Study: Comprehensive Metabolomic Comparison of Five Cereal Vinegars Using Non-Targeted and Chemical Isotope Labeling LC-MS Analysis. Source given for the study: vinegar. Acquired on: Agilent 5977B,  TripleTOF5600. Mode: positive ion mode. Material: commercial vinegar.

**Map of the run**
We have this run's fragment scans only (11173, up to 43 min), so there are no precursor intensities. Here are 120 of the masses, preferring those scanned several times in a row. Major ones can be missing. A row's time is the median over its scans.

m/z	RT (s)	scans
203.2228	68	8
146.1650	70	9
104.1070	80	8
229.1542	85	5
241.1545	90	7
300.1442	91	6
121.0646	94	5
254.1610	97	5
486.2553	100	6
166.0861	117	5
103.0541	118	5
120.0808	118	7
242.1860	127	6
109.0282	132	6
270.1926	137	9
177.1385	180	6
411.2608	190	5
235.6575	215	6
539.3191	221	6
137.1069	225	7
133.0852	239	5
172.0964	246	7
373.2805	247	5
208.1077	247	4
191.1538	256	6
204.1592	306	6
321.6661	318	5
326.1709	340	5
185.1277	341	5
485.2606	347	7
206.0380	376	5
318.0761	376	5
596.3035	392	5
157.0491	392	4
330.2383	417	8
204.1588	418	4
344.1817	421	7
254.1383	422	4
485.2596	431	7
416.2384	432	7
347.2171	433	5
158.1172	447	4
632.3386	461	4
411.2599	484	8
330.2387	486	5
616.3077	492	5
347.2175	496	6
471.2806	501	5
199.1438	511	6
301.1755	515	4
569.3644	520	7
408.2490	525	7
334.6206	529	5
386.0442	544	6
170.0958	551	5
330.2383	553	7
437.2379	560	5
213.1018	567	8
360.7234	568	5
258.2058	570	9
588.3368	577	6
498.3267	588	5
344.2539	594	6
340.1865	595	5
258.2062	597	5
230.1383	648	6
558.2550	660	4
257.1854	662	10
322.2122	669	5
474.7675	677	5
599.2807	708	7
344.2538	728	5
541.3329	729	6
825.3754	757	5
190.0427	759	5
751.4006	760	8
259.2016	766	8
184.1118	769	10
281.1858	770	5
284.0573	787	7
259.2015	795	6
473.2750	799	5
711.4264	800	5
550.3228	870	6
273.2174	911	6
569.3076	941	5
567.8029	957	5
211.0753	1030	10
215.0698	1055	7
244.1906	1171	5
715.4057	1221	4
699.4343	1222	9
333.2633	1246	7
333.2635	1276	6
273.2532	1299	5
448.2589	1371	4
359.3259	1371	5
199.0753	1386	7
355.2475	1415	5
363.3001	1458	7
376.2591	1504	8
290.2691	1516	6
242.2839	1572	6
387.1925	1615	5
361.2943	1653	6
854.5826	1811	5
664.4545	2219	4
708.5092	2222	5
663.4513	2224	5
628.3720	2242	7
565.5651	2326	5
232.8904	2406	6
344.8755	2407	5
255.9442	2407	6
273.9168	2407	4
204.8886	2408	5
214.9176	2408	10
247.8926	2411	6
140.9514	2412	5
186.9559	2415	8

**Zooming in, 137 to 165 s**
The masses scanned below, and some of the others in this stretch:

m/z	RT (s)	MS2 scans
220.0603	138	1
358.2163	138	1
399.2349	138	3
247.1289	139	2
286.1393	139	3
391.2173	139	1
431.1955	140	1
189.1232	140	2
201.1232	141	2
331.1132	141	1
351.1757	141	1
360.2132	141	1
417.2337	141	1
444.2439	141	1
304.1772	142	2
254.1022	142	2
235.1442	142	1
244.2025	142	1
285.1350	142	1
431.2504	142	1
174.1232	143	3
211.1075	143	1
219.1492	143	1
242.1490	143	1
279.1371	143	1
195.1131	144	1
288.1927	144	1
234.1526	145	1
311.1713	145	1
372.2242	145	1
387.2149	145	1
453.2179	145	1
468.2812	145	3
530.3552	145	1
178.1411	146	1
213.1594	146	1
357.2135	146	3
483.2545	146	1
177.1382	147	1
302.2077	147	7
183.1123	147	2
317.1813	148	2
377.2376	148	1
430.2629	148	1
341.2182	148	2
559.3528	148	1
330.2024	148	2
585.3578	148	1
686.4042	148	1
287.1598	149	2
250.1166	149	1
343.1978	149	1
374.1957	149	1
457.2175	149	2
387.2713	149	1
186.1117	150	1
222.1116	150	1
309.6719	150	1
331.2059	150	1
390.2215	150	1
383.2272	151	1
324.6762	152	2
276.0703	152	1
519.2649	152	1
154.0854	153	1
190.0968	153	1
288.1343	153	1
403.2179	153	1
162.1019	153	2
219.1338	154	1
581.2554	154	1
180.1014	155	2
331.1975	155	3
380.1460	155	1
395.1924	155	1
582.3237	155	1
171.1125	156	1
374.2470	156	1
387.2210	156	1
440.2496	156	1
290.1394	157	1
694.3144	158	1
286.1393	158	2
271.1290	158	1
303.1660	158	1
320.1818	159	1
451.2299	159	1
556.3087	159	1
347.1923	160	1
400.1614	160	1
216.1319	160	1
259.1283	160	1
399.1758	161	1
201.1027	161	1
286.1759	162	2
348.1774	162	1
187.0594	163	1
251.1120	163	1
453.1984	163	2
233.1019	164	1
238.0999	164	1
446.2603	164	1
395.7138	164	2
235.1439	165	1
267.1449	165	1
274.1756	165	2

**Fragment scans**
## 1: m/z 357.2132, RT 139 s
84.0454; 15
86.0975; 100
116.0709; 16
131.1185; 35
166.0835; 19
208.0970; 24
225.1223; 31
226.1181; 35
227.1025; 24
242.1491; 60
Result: C16H29N4O5+; most likely C16H28N4O5 as [M+H]+. No structure assigned. Estimated probability 0.93.
Possible structures for C16H28N4O5 [M+H]+ (probability): 29% Ile-Gln-Pro, CCC(C)C(N)C(=O)NC(CCC(N)=O)C(=O)N1CCCC1C(=O)O | 6% Leu-Gln-Pro, CC(C)CC(N)C(=O)NC(CCC(N)=O)C(=O)N1CCCC1C(=O)O | 65% something else

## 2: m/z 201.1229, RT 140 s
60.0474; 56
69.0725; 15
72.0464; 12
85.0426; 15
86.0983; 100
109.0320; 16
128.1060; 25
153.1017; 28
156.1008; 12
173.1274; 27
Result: Ion formula C9H17N2O3+; adduct and structure open. This ion alone may not settle the call. Much of the strong signal is not assigned to this ion.

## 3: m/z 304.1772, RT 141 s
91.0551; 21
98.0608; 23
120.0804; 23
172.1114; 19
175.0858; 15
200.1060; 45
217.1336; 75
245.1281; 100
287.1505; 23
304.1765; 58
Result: Mass differences fit NH3 to 287.1505. Likely N=C(N)NCCCC1NC(=O)C(Cc2ccccc2)NC1=O or a close isomer (C15H21N5O2, [M+H]+). Estimated probability 0.72. Class: Carboxylic acids and derivatives.

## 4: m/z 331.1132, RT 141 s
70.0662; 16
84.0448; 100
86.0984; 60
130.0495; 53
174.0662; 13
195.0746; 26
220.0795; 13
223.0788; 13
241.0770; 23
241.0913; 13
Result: Fragments with one fitting formula: 130.0495 C5H8NO3+, 84.0448 C4H6NO+, 70.0662 C4H8N+. Commonly read as 84.0448 (glutamate or glutamine fragment), 70.0662 (proline immonium), though other structures fit. Formula: undetermined. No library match.

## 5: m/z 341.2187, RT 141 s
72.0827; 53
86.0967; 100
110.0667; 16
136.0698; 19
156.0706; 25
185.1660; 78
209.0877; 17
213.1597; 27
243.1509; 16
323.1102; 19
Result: Fragments with one fitting formula: 86.0967 C5H12N+. Commonly read as 86.0967 (leucine or isoleucine immonium), though other structures fit. Formula: undetermined. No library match.

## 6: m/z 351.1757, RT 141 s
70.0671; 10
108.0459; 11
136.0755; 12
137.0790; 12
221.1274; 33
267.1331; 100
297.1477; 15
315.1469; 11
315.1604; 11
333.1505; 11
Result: Tentative composition C14H27N2O8+. This spectrum alone may not be enough to confirm it. Estimated probability 0.54.

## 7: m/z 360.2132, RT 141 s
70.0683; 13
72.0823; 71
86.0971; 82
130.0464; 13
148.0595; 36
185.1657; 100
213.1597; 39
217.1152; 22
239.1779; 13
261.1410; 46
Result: Fragments with one fitting formula: 86.0971 C5H12N+. Commonly read as 86.0971 (leucine or isoleucine immonium), though other structures fit. Formula: undetermined. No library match.

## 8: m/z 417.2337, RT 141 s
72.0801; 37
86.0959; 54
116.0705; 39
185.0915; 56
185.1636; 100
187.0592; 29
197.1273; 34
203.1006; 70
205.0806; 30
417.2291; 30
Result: Fragments with one fitting formula: 116.0705 C5H10NO2+, 86.0959 C5H12N+, 72.0801 C4H10N+. Commonly read as 86.0959 (leucine or isoleucine immonium), though other structures fit. Formula: undetermined. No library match.

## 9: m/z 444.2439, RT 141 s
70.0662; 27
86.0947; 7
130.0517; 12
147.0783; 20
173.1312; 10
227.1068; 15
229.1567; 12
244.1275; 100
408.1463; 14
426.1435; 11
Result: C19H34N5O7+; most likely C19H33N5O7 as [M+H]+. No structure assigned.

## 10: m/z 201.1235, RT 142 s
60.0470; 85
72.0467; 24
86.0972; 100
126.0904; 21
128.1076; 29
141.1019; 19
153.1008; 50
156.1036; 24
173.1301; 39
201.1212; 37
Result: Mass differences fit CO to 173.1301, CH3NO to 156.1036, C2H4O2 to 141.1019. Peaks explained: 141.1019 C7H13N2O+, 128.1076 C7H14NO+, 126.0904 C7H12NO+, 86.0972 C5H12N+. C9H17N2O3+; most likely C9H16N2O3 as [M+H]+. No structure assigned.

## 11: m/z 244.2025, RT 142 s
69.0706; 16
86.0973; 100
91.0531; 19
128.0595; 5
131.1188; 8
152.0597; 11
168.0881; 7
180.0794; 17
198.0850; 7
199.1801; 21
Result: Tentative composition C12H26N3O2+. Estimated probability 0.59. Class: Carboxylic acids and derivatives.

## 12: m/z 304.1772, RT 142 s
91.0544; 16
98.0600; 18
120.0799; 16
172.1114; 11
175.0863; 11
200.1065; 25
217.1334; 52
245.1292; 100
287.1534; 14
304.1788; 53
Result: Fragment formulas: 245.1292 C14H17N2O2+, 217.1334 C13H17N2O+. Likely N=C(N)NCCCC1NC(=O)C(Cc2ccccc2)NC1=O or a close isomer (C15H21N5O2, [M+H]+). Estimated probability 0.77. Class: Carboxylic acids and derivatives.

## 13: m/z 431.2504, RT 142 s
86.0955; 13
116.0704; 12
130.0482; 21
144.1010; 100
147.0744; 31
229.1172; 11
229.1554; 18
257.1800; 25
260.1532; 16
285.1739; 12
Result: Fragments with one fitting formula: 116.0704 C5H10NO2+, 86.0955 C5H12N+. Formula: undetermined. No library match.

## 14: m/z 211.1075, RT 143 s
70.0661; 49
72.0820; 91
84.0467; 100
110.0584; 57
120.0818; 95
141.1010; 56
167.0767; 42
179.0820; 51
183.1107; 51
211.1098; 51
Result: Mass differences fit CH4O to 179.0820. Fragments with one fitting formula: 120.0818 C8H10N+, 72.0820 C4H10N+, 70.0661 C4H8N+. Commonly read as 120.0818 (phenylalanine immonium), 70.0661 (proline immonium), though other structures fit. Formula: undetermined. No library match.

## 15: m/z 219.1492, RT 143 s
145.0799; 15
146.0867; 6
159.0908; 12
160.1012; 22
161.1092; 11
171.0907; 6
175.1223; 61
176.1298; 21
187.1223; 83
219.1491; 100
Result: C13H19N2O+; most likely C13H18N2O as [M+H]+. No structure assigned. Estimated probability 0.84.

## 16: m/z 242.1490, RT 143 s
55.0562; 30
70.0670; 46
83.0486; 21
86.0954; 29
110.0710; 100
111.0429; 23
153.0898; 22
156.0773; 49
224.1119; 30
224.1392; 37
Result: Mass differences fit H2O to 224.1392. Tentative composition C11H20N3O3+. Estimated probability 0.54.

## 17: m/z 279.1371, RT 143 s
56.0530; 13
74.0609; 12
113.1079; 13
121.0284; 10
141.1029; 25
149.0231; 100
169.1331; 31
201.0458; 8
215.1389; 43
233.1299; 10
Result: Fragments with one fitting formula: 141.1029 C7H13N2O+, 113.1079 C6H13N2+, 74.0609 C3H8NO+. Ranked ion formulas (unconfirmed): C11H23N2O4S+ 0.69. The first would be C11H22N2O4S as [M+H]+. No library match.

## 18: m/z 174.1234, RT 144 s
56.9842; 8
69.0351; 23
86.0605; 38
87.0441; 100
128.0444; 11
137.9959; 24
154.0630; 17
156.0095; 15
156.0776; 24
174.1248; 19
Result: Tentative composition C7H16N3O2+. Estimated probability 0.61.
Possible structures for C7H15N3O2 [M+H]+ (probability): 15% 4-[[amino(dimethylamino)methylidene]amino]butanoic acid, CN(C)C(N)=NCCCC(=O)O | 85% something else

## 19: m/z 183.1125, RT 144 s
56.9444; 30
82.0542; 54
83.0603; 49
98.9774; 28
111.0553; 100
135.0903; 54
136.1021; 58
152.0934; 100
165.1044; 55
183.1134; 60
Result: Ion formula C9H15N2O2+; adduct and structure open. A better scan would help confirm this.

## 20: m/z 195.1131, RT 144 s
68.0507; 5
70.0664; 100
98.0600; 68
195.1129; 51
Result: Assigned product ions: 98.0600 C5H8NO+, 68.0507 C4H6N+. Ion formula C10H15N2O2+; adduct and structure open.

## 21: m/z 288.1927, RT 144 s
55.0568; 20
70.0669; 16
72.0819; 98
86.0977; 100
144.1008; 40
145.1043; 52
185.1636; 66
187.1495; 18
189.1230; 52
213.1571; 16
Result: Fragments with one fitting formula: 86.0977 C5H12N+, 72.0819 C4H10N+. Commonly read as 86.0977 (leucine or isoleucine immonium), though other structures fit. Formula: undetermined. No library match.

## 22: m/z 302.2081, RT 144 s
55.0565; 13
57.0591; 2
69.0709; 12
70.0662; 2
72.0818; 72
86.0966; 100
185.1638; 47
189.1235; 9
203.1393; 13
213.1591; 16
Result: [M+H]+ of C14H27N3O4; a weak lead is Ile-Val-Ala, CCC(C)C(N)C(=O)NC(C(=O)NC(C)C(=O)O)C(C)C or something close to it. Estimated probability 0.51. Class: Polypeptides.
Possible structures for C14H27N3O4 [M+H]+ (probability): 24% Ile-Val-Ala, CCC(C)C(N)C(=O)NC(C(=O)NC(C)C(=O)O)C(C)C | 4% Val-Ile-Ala, CCC(C)C(NC(=O)C(N)C(C)C)C(=O)NC(C)C(=O)O | 3% Leu-Val-Ala, CC(C)CC(N)C(=O)NC(C(=O)NC(C)C(=O)O)C(C)C | 69% something else

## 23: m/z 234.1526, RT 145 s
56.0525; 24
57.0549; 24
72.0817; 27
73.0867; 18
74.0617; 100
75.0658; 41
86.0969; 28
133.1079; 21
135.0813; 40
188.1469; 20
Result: Mass differences fit CH2O2 to 188.1469. Fragments with one fitting formula: 86.0969 C5H12N+, 72.0817 C4H10N+. Commonly read as 86.0969 (leucine or isoleucine immonium), though other structures fit. Formula: undetermined. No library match.

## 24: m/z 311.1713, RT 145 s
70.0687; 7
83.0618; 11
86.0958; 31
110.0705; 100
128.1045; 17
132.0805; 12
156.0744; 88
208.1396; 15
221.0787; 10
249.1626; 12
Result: Fragments with one fitting formula: 132.0805 C9H10N+, 86.0958 C5H12N+. Commonly read as 86.0958 (leucine or isoleucine immonium), though other structures fit. Formula: undetermined. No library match.

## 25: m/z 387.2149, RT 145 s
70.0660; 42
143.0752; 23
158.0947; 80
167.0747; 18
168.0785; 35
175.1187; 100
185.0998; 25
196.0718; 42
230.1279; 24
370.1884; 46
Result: Mass differences fit NH3 to 370.1884. Fragments with one fitting formula: 70.0660 C4H8N+. Commonly read as 70.0660 (proline immonium), though other structures fit. Formula: undetermined. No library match.

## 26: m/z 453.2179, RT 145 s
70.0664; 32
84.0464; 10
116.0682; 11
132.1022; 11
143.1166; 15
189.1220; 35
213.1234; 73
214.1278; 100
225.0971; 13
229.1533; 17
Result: C20H30N5O7+; most likely C20H29N5O7 as [M+H]+. No structure assigned. The selected precursor is its M+1 isotope peak. Estimated probability 0.81.

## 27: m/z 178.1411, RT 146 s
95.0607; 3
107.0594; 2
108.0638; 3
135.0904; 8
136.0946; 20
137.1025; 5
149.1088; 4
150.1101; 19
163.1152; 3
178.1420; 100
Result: Mass differences fit C2H4 to 150.1101, C3H6 to 136.0946. Tentative composition C11H17N2+. The selected precursor is its M+1 isotope peak.

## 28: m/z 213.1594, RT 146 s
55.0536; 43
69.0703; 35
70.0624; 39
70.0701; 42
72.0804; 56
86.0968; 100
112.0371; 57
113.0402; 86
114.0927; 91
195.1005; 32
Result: Fragment formulas: 114.0927 C6H12NO+, 86.0968 C5H12N+, 72.0804 C4H10N+, 55.0536 C4H7+. Ion formula C11H21N2O2+; adduct and structure open.

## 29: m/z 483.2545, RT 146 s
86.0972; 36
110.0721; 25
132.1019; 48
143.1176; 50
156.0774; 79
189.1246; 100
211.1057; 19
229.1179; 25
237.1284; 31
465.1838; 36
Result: Fragments with one fitting formula: 86.0972 C5H12N+. Commonly read as 86.0972 (leucine or isoleucine immonium), though other structures fit. Ranked ion formulas (unconfirmed): C20H39N2O11+ 0.12. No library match.

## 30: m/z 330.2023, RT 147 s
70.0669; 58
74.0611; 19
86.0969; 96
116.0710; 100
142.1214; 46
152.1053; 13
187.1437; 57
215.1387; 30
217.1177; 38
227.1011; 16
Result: [M+H]+ of C15H27N3O5; a weak lead is Ile-Thr-Pro, CCC(C)C(N)C(=O)NC(C(=O)N1CCCC1C(=O)O)C(C)O or something close to it. Estimated probability 0.52.
Possible structures for C15H27N3O5 [M+H]+ (probability): 25% Ile-Thr-Pro, CCC(C)C(N)C(=O)NC(C(=O)N1CCCC1C(=O)O)C(C)O | 13% Leu-Thr-Pro, CC(C)CC(N)C(=O)NC(C(=O)N1CCCC1C(=O)O)C(C)O | 62% something else

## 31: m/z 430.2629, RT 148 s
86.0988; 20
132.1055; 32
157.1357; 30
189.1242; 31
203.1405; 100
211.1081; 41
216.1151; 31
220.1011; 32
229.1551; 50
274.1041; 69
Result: Formula: undetermined. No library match.

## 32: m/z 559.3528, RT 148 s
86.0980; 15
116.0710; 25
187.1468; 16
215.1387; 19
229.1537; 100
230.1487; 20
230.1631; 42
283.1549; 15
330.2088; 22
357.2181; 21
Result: Fragments with one fitting formula: 116.0710 C5H10NO2+. Formula: undetermined. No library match.

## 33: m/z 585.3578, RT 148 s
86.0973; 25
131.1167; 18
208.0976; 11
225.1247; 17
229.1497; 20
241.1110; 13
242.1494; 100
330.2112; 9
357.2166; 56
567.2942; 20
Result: Fragments with one fitting formula: 86.0973 C5H12N+. Commonly read as 86.0973 (leucine or isoleucine immonium), though other structures fit. Formula: undetermined. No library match.

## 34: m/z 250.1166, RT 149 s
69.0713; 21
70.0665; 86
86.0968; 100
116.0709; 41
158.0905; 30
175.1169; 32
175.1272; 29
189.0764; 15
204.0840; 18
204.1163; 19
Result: Fragments with one fitting formula: 116.0709 C5H10NO2+, 86.0968 C5H12N+. Commonly read as 86.0968 (leucine or isoleucine immonium), though other structures fit. Formula: undetermined. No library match.

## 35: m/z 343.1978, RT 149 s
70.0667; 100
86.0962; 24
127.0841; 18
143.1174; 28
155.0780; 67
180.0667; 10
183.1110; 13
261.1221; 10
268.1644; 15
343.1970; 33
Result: C15H27N4O5+; most likely C15H26N4O5 as [M+H]+. No structure assigned. Estimated probability 0.93. Class: Polypeptides.

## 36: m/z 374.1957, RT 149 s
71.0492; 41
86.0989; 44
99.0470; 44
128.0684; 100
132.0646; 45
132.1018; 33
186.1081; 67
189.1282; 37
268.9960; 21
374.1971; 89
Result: Fragments with one fitting formula: 132.0646 C5H10NO3+. Formula: undetermined. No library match.

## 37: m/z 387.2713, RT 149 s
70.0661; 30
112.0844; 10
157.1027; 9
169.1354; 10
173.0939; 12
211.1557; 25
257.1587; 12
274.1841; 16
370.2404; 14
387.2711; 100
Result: Peaks explained: 211.1557 C10H19N4O+, 70.0661 C4H8N+. Tentative composition C17H35N6O4+. Estimated probability 0.81.
Possible structures for C17H34N6O4 [M+H]+ (probability): 19% Arg-Val-Ile, CCC(C)C(NC(=O)C(NC(=O)C(N)CCCN=C(N)N)C(C)C)C(=O)O | 18% Val-Arg-Ile, CCC(C)C(NC(=O)C(CCCN=C(N)N)NC(=O)C(N)C(C)C)C(=O)O | 5% Ile-Arg-Val, CCC(C)C(N)C(=O)NC(CCCN=C(N)N)C(=O)NC(C(=O)O)C(C)C | 5% isoleucylvalylarginine, CCC(C)C(N)C(=O)NC(C(=O)NC(CCCN=C(N)N)C(=O)O)C(C)C | 4% Val-Arg-Leu, CC(C)CC(NC(=O)C(CCCN=C(N)N)NC(=O)C(N)C(C)C)C(=O)O | 49% something else

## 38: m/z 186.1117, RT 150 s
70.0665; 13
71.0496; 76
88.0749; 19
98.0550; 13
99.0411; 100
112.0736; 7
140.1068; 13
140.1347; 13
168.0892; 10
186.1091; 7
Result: Mass differences fit CH2O2 to 140.1068. C9H16NO3+; most likely C9H15NO3 as [M+H]+. No structure assigned. Much of the strong signal is not assigned to this ion.

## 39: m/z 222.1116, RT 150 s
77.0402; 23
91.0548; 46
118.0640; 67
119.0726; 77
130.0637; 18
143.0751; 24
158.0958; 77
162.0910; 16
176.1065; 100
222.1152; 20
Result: Mass differences fit CH2O2 to 176.1065, C2H4O2 to 162.0910, CH2O2 + H2O to 158.0958. Assigned product ions: 176.1065 C11H14NO+, 158.0958 C11H12N+. [M+H]+ of C12H15NO3; best candidate, uncertain: 2-(2-oxopropylamino)-3-phenylpropanoic acid, CC(=O)CNC(Cc1ccccc1)C(=O)O. Estimated probability 0.62.
Possible structures for C12H15NO3 [M+H]+ (probability): 62% 2-(2-oxopropylamino)-3-phenylpropanoic acid, CC(=O)CNC(Cc1ccccc1)C(=O)O | 38% something else

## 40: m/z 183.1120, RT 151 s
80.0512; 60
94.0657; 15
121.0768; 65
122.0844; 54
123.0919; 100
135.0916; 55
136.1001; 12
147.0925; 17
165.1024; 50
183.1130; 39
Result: Mass differences fit H2O to 165.1024, 2 H2O to 147.0925, C2H4O2 to 123.0919. Peaks explained: 165.1024 C9H13N2O+, 147.0925 C9H11N2+, 135.0916 C8H11N2+, 123.0919 C7H11N2+, 121.0768 C7H9N2+, 94.0657 C6H8N+. C9H15N2O2+; most likely C9H14N2O2 as [M+H]+. No structure assigned. Estimated probability 0.90. Class: Diazines.
Possible structures for C9H14N2O2 [M+H]+ (probability): 6% Cc1cnc(C)c(CC(O)CO)n1 (in silico) | 4% Cc1cnc(CC(O)CO)c(C)n1 (in silico) | 4% 3-(5,6-dimethylpyrazin-2-yl)propane-1,2-diol, Cc1ncc(CC(O)CO)nc1C (in silico) | 86% something else

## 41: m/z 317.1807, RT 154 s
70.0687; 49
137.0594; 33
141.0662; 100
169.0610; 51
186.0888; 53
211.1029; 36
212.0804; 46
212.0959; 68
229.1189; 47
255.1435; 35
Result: Tentative composition C13H25N4O5+. This spectrum alone may not be enough to confirm it. Estimated probability 0.64.

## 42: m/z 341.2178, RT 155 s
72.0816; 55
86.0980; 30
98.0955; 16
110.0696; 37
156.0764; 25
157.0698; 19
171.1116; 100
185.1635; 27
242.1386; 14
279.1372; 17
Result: Assigned product ions: 156.0764 C6H10N3O2+, 98.0955 C6H12N+, 72.0816 C4H10N+. Tentative composition C16H29N4O4+.

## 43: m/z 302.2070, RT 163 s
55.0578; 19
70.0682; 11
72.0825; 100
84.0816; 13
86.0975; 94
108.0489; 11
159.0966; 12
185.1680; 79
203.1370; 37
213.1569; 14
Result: Ion formula C14H28N3O4+; adduct and structure open. A better scan would help confirm this. Much of the strong signal is not assigned to this ion.

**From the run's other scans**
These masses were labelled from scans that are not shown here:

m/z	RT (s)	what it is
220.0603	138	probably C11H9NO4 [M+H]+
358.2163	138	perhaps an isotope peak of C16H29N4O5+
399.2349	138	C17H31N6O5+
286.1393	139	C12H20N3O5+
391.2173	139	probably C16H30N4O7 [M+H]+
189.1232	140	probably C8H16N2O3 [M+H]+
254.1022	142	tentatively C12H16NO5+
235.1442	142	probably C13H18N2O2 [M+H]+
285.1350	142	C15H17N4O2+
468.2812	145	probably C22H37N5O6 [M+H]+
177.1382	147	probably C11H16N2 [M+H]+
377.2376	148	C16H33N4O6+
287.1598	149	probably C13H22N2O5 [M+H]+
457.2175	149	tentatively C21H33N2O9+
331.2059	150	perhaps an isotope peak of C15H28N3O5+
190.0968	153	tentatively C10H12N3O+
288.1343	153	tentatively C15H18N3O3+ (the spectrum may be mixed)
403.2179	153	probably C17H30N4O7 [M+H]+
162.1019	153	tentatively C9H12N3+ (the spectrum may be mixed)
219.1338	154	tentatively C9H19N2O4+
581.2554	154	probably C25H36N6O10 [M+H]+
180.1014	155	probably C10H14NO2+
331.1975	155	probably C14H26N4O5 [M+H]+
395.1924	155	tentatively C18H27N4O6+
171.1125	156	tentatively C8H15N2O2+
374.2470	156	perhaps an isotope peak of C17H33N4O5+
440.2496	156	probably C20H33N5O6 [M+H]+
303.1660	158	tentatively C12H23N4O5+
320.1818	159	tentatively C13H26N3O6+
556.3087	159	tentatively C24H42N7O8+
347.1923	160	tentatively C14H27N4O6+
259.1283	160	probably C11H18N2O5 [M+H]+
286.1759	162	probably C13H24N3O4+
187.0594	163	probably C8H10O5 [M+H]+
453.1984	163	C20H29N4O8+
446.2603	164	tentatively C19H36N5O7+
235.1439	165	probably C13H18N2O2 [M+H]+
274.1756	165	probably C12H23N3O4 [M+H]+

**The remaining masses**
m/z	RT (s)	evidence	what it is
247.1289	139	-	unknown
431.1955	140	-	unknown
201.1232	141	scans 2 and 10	probably C9H16N2O3 [M+H]+
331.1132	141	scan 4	unknown
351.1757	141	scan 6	tentatively C14H27N2O8+
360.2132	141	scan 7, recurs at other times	unknown (perhaps background, or a peak's tail)
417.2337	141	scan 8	unknown
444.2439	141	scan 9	probably C19H33N5O7 [M+H]+
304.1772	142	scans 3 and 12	likely N=C(N)NCCCC1NC(=O)C(Cc2ccccc2)NC1=O or an isomer, C15H21N5O2 [M+H]+
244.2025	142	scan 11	tentatively C12H26N3O2+
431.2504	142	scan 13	unknown
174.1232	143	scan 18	tentatively C7H16N3O2+
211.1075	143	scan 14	unknown
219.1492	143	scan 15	probably C13H18N2O [M+H]+
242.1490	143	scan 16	tentatively C11H20N3O3+
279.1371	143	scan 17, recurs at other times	unknown (perhaps background, or a peak's tail)
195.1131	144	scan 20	probably C10H15N2O2+
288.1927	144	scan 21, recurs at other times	unknown (perhaps background, or a peak's tail)
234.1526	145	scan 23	unknown
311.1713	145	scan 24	unknown
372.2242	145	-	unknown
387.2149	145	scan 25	unknown
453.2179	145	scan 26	perhaps an isotope peak of C20H30N5O7+
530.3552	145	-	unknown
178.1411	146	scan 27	perhaps an isotope peak of C11H17N2+
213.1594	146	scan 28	probably C11H21N2O2+
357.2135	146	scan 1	probably C16H28N4O5 [M+H]+
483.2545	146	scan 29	unknown
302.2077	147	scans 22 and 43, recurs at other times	tentatively Ile-Val-Ala or an isomer, C14H27N3O4 [M+H]+ (perhaps background, or a peak's tail)
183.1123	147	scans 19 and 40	probably C9H14N2O2 [M+H]+
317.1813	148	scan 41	tentatively C13H25N4O5+
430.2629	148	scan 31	unknown
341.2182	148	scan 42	tentatively C16H29N4O4+
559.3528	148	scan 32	unknown
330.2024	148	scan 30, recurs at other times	tentatively Ile-Thr-Pro or an isomer, C15H27N3O5 [M+H]+ (perhaps background, or a peak's tail)
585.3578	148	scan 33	unknown
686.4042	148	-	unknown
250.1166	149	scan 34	unknown
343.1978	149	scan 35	probably C15H26N4O5 [M+H]+
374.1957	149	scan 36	unknown
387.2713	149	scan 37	tentatively C17H35N6O4+
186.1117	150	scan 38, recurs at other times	probably C9H15NO3 [M+H]+ (the spectrum may be mixed) (perhaps background, or a peak's tail)
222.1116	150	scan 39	tentatively 2-(2-oxopropylamino)-3-phenylpropanoic acid, C12H15NO3 [M+H]+
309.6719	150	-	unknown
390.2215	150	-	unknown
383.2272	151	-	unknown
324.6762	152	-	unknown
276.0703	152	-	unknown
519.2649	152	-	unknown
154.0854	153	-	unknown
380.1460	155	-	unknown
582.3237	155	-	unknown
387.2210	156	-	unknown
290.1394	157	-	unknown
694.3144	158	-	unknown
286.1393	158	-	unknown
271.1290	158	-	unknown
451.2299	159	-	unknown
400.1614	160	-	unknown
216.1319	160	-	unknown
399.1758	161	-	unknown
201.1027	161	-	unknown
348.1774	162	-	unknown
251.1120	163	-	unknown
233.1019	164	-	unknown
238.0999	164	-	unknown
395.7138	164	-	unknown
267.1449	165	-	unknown